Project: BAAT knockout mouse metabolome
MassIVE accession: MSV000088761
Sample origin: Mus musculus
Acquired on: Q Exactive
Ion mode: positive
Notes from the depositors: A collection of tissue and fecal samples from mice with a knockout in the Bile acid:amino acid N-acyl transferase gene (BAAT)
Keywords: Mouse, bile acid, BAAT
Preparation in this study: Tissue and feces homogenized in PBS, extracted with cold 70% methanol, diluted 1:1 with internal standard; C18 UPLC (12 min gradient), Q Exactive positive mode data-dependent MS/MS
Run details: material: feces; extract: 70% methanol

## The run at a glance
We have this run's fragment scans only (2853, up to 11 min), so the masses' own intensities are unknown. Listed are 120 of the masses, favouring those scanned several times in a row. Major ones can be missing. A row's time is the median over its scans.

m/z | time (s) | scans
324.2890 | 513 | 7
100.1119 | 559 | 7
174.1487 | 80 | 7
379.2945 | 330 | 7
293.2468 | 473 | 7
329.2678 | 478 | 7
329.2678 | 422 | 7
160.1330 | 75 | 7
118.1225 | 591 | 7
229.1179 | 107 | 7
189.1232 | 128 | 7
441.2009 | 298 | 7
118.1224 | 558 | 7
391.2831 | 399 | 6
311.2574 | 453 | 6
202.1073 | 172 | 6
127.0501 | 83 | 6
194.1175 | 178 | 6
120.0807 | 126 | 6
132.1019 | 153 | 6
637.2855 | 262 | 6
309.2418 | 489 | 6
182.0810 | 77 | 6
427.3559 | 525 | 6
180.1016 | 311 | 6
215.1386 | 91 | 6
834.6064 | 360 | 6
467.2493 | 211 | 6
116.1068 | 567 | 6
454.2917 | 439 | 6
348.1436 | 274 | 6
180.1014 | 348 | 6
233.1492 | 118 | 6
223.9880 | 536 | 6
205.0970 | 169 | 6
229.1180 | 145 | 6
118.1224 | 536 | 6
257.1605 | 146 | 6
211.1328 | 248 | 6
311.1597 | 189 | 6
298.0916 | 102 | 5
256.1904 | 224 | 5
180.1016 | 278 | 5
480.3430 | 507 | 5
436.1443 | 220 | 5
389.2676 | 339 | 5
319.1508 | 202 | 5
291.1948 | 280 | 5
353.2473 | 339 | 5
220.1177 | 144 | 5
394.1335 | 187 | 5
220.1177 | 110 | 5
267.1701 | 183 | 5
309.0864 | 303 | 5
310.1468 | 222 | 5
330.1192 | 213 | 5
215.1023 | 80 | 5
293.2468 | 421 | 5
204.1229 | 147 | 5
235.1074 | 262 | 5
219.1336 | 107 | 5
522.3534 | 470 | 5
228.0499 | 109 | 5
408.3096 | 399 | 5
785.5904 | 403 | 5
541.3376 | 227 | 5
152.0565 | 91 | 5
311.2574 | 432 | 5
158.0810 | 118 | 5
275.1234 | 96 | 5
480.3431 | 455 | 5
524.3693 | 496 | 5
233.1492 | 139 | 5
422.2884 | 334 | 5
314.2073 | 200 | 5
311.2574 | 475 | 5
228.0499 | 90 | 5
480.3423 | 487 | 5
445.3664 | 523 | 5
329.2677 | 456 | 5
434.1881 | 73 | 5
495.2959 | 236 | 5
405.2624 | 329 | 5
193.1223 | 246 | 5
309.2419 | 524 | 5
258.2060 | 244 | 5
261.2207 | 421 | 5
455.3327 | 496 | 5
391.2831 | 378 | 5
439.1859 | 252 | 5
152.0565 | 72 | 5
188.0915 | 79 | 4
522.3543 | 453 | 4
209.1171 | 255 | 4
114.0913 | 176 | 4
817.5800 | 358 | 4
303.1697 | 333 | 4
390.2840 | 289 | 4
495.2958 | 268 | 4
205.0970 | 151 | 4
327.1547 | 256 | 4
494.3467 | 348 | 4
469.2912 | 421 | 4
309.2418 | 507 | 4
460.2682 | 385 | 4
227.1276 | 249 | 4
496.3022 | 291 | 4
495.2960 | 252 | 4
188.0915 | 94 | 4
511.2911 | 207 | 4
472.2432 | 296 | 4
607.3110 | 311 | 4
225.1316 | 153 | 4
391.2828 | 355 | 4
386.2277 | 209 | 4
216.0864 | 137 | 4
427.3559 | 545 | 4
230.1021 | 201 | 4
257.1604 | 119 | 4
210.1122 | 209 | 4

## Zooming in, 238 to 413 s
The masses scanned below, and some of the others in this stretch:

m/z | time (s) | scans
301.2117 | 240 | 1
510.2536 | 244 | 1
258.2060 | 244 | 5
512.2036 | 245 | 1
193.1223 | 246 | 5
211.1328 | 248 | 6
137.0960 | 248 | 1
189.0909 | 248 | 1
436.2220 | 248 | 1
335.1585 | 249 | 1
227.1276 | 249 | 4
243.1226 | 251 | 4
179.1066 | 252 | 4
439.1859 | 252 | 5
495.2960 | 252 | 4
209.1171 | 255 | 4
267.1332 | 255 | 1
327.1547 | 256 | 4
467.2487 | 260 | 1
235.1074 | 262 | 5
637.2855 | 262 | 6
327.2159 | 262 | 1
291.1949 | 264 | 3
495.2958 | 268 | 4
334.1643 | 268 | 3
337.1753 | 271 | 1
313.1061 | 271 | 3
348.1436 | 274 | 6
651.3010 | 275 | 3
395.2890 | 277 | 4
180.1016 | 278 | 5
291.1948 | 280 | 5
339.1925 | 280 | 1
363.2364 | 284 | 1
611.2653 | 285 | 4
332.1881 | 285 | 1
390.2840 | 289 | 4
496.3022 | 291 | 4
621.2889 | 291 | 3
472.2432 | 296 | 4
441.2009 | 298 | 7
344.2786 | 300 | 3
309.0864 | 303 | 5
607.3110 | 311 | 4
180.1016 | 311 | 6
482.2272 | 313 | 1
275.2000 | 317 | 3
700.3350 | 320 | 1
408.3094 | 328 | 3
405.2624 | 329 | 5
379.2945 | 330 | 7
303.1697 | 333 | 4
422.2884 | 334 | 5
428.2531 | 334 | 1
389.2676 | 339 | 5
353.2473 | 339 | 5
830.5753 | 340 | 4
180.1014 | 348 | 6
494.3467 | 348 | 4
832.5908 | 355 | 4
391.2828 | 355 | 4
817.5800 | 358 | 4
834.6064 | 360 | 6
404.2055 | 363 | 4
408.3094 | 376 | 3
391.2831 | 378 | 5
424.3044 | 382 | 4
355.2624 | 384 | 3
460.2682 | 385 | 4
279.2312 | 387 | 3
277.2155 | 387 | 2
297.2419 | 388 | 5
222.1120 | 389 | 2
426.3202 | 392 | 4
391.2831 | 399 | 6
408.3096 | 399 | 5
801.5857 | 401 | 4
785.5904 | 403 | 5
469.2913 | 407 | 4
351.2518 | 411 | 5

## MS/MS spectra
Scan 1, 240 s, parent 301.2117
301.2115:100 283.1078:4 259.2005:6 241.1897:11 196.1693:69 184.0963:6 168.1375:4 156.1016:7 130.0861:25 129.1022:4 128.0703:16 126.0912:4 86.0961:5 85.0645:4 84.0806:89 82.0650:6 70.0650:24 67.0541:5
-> C15H29N2O4+; most likely C15H28N2O4 as [M+H]+. No structure assigned.
Structure candidates for C15H28N2O4 [M+H]+, most likely first:
- CCCCCCC(=O)NCCCCC(NC(C)=O)C(=O)O (in silico) 0.18
- CCCCCCC(=O)NC(CCCCNC(C)=O)C(=O)O (in silico) 0.04
- not listed 0.78

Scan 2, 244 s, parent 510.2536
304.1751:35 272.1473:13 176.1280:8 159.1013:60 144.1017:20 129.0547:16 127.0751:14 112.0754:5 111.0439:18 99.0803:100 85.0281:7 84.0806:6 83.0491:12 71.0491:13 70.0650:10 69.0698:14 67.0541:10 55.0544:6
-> Formula only (level 4): ion C22H40NO12+; adduct uncertain.

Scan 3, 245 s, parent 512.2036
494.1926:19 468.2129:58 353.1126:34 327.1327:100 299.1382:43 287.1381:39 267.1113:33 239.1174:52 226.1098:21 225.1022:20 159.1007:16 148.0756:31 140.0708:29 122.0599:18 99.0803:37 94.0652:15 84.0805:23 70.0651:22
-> Ion C24H27FN7O5+; neutral C24H26FN7O5, RDBE 15; structure open.

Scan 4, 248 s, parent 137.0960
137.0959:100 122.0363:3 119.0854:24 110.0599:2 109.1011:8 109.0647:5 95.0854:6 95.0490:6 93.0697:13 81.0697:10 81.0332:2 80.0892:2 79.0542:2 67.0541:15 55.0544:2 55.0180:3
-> Assigned product ions: 119.0854 C9H11+, 93.0697 C7H9+, 67.0541 C5H7+. Composition C9H13O+; not identified further.

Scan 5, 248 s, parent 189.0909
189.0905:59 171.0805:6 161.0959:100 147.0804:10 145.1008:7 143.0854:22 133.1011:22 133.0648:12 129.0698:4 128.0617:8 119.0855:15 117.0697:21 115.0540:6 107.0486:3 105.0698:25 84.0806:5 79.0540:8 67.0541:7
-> Composition C12H13O2+; not identified further.

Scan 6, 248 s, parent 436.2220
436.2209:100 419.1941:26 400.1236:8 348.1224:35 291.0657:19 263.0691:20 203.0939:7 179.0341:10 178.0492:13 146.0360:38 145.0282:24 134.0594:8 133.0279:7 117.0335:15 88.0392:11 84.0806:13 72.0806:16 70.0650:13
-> Peaks explained: 348.1224 C21H18NO4+, 145.0282 C9H5O2+. C25H30N3O4+; most likely C25H29N3O4 as [M+H]+. No structure assigned.
Structure candidates for C25H29N3O4 [M+H]+, most likely first:
- Cadabicine, O=C1C=Cc2ccc(O)c(c2)Oc2ccc(cc2)C=CC(=O)NCCCNCCCCN1 0.28
- O=C1C=Cc2ccc(cc2)Oc2cc(ccc2O)C=CC(=O)NCCCNCCCCN1 (in silico) 0.09
- not listed 0.63

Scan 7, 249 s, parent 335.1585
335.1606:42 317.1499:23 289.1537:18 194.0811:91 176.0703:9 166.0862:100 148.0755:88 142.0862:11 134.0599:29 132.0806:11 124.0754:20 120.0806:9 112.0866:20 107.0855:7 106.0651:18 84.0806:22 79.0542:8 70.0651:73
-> Precursor loses CH2O2 to 289.1537, C8H13NO5 to 132.0806. Ion formula probably C17H23N2O5+. A better scan would help confirm this.

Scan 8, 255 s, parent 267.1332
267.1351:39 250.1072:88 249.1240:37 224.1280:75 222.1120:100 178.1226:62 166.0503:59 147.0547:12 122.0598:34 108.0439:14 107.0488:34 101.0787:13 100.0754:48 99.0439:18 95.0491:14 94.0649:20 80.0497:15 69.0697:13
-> Composition C13H19N2O4+; not identified further.

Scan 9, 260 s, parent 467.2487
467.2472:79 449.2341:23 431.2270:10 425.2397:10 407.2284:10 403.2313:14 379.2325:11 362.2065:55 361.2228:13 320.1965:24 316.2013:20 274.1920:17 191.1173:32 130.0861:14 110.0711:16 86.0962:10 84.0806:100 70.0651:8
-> Peaks explained: 362.2065 C19H28N3O4+, 191.1173 C11H15N2O+, 84.0806 C5H10N+. C22H35N4O7+; most likely C22H34N4O7 as [M+H]+. No structure assigned.

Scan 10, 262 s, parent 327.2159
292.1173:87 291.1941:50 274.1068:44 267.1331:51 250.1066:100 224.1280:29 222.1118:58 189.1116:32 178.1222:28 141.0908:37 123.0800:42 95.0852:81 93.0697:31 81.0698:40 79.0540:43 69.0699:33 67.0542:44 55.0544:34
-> Precursor loses 2 H2O to 291.1941. Fragments with one fitting formula: 123.0800 C8H11O+, 95.0852 C7H11+, 81.0698 C6H9+, 79.0540 C6H7+, 67.0542 C5H7+.

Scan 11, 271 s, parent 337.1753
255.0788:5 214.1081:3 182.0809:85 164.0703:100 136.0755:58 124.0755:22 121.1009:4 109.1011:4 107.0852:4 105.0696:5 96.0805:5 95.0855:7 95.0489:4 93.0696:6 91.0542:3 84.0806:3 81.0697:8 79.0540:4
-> Composition C17H25N2O5+; not identified further. This ion alone may not settle the call.

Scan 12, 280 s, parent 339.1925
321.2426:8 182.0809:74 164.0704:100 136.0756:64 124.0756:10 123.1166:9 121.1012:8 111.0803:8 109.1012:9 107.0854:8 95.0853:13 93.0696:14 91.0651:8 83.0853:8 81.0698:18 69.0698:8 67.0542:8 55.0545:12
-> Fragments with one fitting formula: 136.0756 C8H10NO+, 95.0853 C7H11+, 93.0696 C7H9+, 81.0698 C6H9+, 55.0545 C4H7+. Commonly read as 136.0756 (tyrosine immonium), though other structures fit.

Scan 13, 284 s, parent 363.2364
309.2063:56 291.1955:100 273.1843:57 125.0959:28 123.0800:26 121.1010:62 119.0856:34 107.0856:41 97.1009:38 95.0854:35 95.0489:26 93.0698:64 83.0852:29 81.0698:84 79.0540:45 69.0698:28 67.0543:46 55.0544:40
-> C18H35O7+; most likely C18H34O7 as [M+H]+. No structure assigned.

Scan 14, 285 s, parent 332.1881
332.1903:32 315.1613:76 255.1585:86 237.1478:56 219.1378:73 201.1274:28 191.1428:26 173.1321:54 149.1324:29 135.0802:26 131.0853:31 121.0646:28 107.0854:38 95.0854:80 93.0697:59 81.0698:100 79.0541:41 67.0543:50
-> Composition C16H30NO4S+; not identified further.

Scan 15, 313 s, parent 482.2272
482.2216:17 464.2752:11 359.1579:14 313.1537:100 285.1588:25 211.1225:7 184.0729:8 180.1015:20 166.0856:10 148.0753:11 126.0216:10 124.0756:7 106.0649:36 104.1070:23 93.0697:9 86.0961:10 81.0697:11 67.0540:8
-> Fragments with one fitting formula: 106.0649 C7H8N+, 104.1070 C5H14NO+, 93.0697 C7H9+, 86.0961 C5H12N+, 81.0697 C6H9+. Commonly read as 104.1070 (choline), though other structures fit. Candidate ion formulas, none certain: C26H32N3O6+ 0.49.

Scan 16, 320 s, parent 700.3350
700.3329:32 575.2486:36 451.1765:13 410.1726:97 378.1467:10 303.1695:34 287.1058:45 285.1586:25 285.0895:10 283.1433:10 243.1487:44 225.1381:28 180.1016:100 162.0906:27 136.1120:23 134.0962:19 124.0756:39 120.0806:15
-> Ion formula probably C35H50N5O8S+.

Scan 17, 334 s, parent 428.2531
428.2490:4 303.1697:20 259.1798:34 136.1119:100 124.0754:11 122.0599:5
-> Fragments with one fitting formula: 136.1119 C9H14N+, 124.0754 C7H10NO+, 122.0599 C7H8NO+. Candidate ion formulas, none certain: C24H34N3O4+ 0.73. The first would be C24H33N3O4 as [M+H]+.

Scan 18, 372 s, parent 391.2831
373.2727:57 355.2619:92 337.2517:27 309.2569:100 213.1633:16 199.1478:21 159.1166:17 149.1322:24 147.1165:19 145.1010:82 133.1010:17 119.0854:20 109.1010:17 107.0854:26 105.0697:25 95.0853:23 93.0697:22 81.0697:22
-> C24H38O4, seen as [M+H]+. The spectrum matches 12-Ketolithocholic acid, CC(CCC(=O)O)C1CCC2C3CCC4CC(O)CCC4(C)C3CC(=O)C12C (MSI level 2).

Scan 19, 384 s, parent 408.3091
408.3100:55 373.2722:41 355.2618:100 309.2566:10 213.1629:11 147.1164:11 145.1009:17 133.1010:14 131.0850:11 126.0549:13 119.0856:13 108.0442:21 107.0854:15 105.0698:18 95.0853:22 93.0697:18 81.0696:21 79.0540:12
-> This mass peaks at the same time as that of scan 18, and the two masses fit one molecule, C24H38O4, as [M+H]+ there and [M+NH4]+ here. The ion is then C24H42NO4+.

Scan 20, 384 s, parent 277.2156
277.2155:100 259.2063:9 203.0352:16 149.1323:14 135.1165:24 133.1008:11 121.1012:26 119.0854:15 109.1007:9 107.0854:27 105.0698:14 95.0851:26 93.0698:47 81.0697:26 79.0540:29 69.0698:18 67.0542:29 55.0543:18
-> Composition C18H29O2+; not identified further.

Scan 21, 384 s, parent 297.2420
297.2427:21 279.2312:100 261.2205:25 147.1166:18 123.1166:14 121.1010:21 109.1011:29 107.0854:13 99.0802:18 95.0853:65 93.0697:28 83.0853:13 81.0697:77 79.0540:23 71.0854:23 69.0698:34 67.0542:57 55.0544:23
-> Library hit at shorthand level: FA 18:2;O | C18H32O3 | [M+H]+.

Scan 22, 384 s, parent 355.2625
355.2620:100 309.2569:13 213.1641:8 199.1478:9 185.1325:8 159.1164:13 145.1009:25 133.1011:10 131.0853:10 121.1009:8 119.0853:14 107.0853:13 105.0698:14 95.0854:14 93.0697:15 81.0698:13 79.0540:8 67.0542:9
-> Fragments: 145.1009 C11H13+, 119.0853 C9H11+, 105.0698 C8H9+, 93.0697 C7H9+. Composition C24H35O2+; not identified further. Possibly formed in the source.

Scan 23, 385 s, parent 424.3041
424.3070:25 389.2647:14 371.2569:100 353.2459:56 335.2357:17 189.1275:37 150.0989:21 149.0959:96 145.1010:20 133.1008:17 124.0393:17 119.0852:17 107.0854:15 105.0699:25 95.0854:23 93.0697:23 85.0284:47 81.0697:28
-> Level 3: CAR 17:3;O | C24H41NO5 | [M+H]+.

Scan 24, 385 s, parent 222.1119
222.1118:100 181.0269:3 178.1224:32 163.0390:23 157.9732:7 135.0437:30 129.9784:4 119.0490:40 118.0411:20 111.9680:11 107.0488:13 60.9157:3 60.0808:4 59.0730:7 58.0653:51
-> Composition C12H16NO3+; not identified further.

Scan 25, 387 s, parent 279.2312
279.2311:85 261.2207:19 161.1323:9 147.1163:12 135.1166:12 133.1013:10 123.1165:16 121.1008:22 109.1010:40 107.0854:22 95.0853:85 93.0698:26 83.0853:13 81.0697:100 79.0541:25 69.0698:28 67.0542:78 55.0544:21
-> Composition C18H31O2+; not identified further. Possibly formed in the source.

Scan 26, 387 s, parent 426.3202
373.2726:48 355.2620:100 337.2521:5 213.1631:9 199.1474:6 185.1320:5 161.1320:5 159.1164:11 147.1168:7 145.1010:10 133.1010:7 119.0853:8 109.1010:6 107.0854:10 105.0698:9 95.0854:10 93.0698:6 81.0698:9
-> [M+NH4]+ of cholic acid (C24H40O5); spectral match. CC(CCC(=O)O)C1CCC2C3C(O)CC4CC(O)CCC4(C)C3CC(O)C12C

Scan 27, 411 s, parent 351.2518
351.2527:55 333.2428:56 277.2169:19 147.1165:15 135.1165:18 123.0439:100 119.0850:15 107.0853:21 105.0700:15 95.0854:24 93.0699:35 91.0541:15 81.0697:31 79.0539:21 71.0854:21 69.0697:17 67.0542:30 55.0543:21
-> Fragments: 333.2428 C21H33O3+, 123.0439 C7H7O2+, 93.0699 C7H9+. Composition C21H35O4+; not identified further.

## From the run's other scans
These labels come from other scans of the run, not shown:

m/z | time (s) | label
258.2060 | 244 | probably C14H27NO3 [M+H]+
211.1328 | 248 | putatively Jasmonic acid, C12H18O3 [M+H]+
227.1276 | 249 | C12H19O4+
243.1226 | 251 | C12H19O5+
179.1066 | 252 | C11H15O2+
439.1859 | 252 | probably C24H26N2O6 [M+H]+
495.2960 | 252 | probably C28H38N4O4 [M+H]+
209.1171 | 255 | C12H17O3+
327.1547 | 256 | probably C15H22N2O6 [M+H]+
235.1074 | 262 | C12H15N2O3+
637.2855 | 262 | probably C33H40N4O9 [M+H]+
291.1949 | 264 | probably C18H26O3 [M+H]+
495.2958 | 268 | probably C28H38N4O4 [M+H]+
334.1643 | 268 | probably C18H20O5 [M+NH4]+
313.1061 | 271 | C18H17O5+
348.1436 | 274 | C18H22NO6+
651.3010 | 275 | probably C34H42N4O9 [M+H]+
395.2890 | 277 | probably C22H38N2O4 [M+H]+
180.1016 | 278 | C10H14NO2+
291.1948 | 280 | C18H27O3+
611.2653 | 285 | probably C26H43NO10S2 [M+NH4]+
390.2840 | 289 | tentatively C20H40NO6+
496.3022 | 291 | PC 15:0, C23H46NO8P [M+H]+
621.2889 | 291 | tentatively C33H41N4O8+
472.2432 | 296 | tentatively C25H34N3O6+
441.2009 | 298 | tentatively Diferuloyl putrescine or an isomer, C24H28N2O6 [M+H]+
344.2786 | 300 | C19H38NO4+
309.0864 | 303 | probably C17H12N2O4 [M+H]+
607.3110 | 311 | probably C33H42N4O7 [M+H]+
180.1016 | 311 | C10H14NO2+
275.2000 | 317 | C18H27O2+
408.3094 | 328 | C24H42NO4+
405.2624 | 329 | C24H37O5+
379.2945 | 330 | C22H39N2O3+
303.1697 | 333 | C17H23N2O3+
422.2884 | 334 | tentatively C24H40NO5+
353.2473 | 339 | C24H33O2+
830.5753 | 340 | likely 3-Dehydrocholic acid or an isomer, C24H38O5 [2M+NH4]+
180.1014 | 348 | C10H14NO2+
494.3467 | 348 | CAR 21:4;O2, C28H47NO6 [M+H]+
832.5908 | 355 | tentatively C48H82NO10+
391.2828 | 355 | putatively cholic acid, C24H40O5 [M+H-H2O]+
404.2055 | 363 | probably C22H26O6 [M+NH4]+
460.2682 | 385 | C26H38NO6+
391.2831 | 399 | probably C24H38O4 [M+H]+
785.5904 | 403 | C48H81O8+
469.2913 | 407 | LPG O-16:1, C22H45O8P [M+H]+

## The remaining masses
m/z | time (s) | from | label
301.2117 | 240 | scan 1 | probably C15H28N2O4 [M+H]+
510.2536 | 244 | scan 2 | C22H40NO12+
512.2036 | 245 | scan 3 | C24H27FN7O5+
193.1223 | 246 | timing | probably [M+H-H2O]+ of the molecule that gives 211.1328 (putatively Jasmonic acid)
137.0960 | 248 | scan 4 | C9H13O+
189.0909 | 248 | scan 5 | C12H13O2+
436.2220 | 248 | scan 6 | probably C25H29N3O4 [M+H]+
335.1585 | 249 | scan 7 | tentatively C17H23N2O5+
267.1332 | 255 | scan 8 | C13H19N2O4+
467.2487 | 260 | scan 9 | probably C22H34N4O7 [M+H]+
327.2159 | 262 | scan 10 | no label
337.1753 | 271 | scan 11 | probably C17H25N2O5+
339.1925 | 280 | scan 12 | no label
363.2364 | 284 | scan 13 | probably C18H34O7 [M+H]+
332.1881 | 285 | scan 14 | C16H30NO4S+
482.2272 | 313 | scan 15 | no label
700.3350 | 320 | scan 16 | tentatively C35H50N5O8S+
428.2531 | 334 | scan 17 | no label
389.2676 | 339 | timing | probably [M+H-H2O]+ of the molecule that gives 830.5753 (likely 3-Dehydrocholic acid or an isomer)
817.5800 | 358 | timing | probably [2M+H]+ of the molecule that gives 391.2828 (putatively cholic acid)
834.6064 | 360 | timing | probably [2M+NH4]+ of the molecule that gives 391.2828 (putatively cholic acid)
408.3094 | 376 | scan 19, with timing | probably [M+NH4]+ of the molecule that gives 391.2831 (putatively 12-Ketolithocholic acid)
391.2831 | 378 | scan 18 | putatively 12-Ketolithocholic acid, C24H38O4 [M+H]+
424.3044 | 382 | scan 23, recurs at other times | CAR 17:3;O, C24H41NO5 [M+H]+ (perhaps background, or a peak's tail)
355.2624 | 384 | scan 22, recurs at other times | C24H35O2+ (perhaps background, or a peak's tail)
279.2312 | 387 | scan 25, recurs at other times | C18H31O2+ (perhaps background, or a peak's tail)
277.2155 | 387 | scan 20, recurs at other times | C18H29O2+ (perhaps background, or a peak's tail)
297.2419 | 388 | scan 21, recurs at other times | putatively FA 18:2;O, C18H32O3 [M+H]+ (perhaps background, or a peak's tail)
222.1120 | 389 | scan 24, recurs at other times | C12H16NO3+ (perhaps background, or a peak's tail)
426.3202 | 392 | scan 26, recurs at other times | putatively cholic acid, C24H40O5 [M+NH4]+ (perhaps background, or a peak's tail)
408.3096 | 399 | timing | probably [M+NH4]+ of the molecule that gives 391.2831 (C24H38O4)
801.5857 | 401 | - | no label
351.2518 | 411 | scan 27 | C21H35O4+

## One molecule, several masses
- At 248 s, 2 masses probably come from one molecule, putatively Jasmonic acid (C12H18O3): 211.1328 [M+H]+ and 193.1223 [M+H-H2O]+.
- At 340 s, 2 masses probably come from one molecule, likely 3-Dehydrocholic acid or an isomer (C24H38O5): 830.5753 [2M+NH4]+ and 389.2676 [M+H-H2O]+.
- At 355 s, 3 masses probably come from one molecule, putatively cholic acid (C24H40O5): 391.2828 [M+H-H2O]+, 817.5800 [2M+H]+ and 834.6064 [2M+NH4]+.
- At 378 s, 2 masses probably come from one molecule, putatively 12-Ketolithocholic acid (C24H38O4): 391.2831 [M+H]+ and 408.3094 [M+NH4]+.
- At 399 s, 2 masses probably come from one molecule, C24H38O4: 391.2831 [M+H]+ and 408.3096 [M+NH4]+.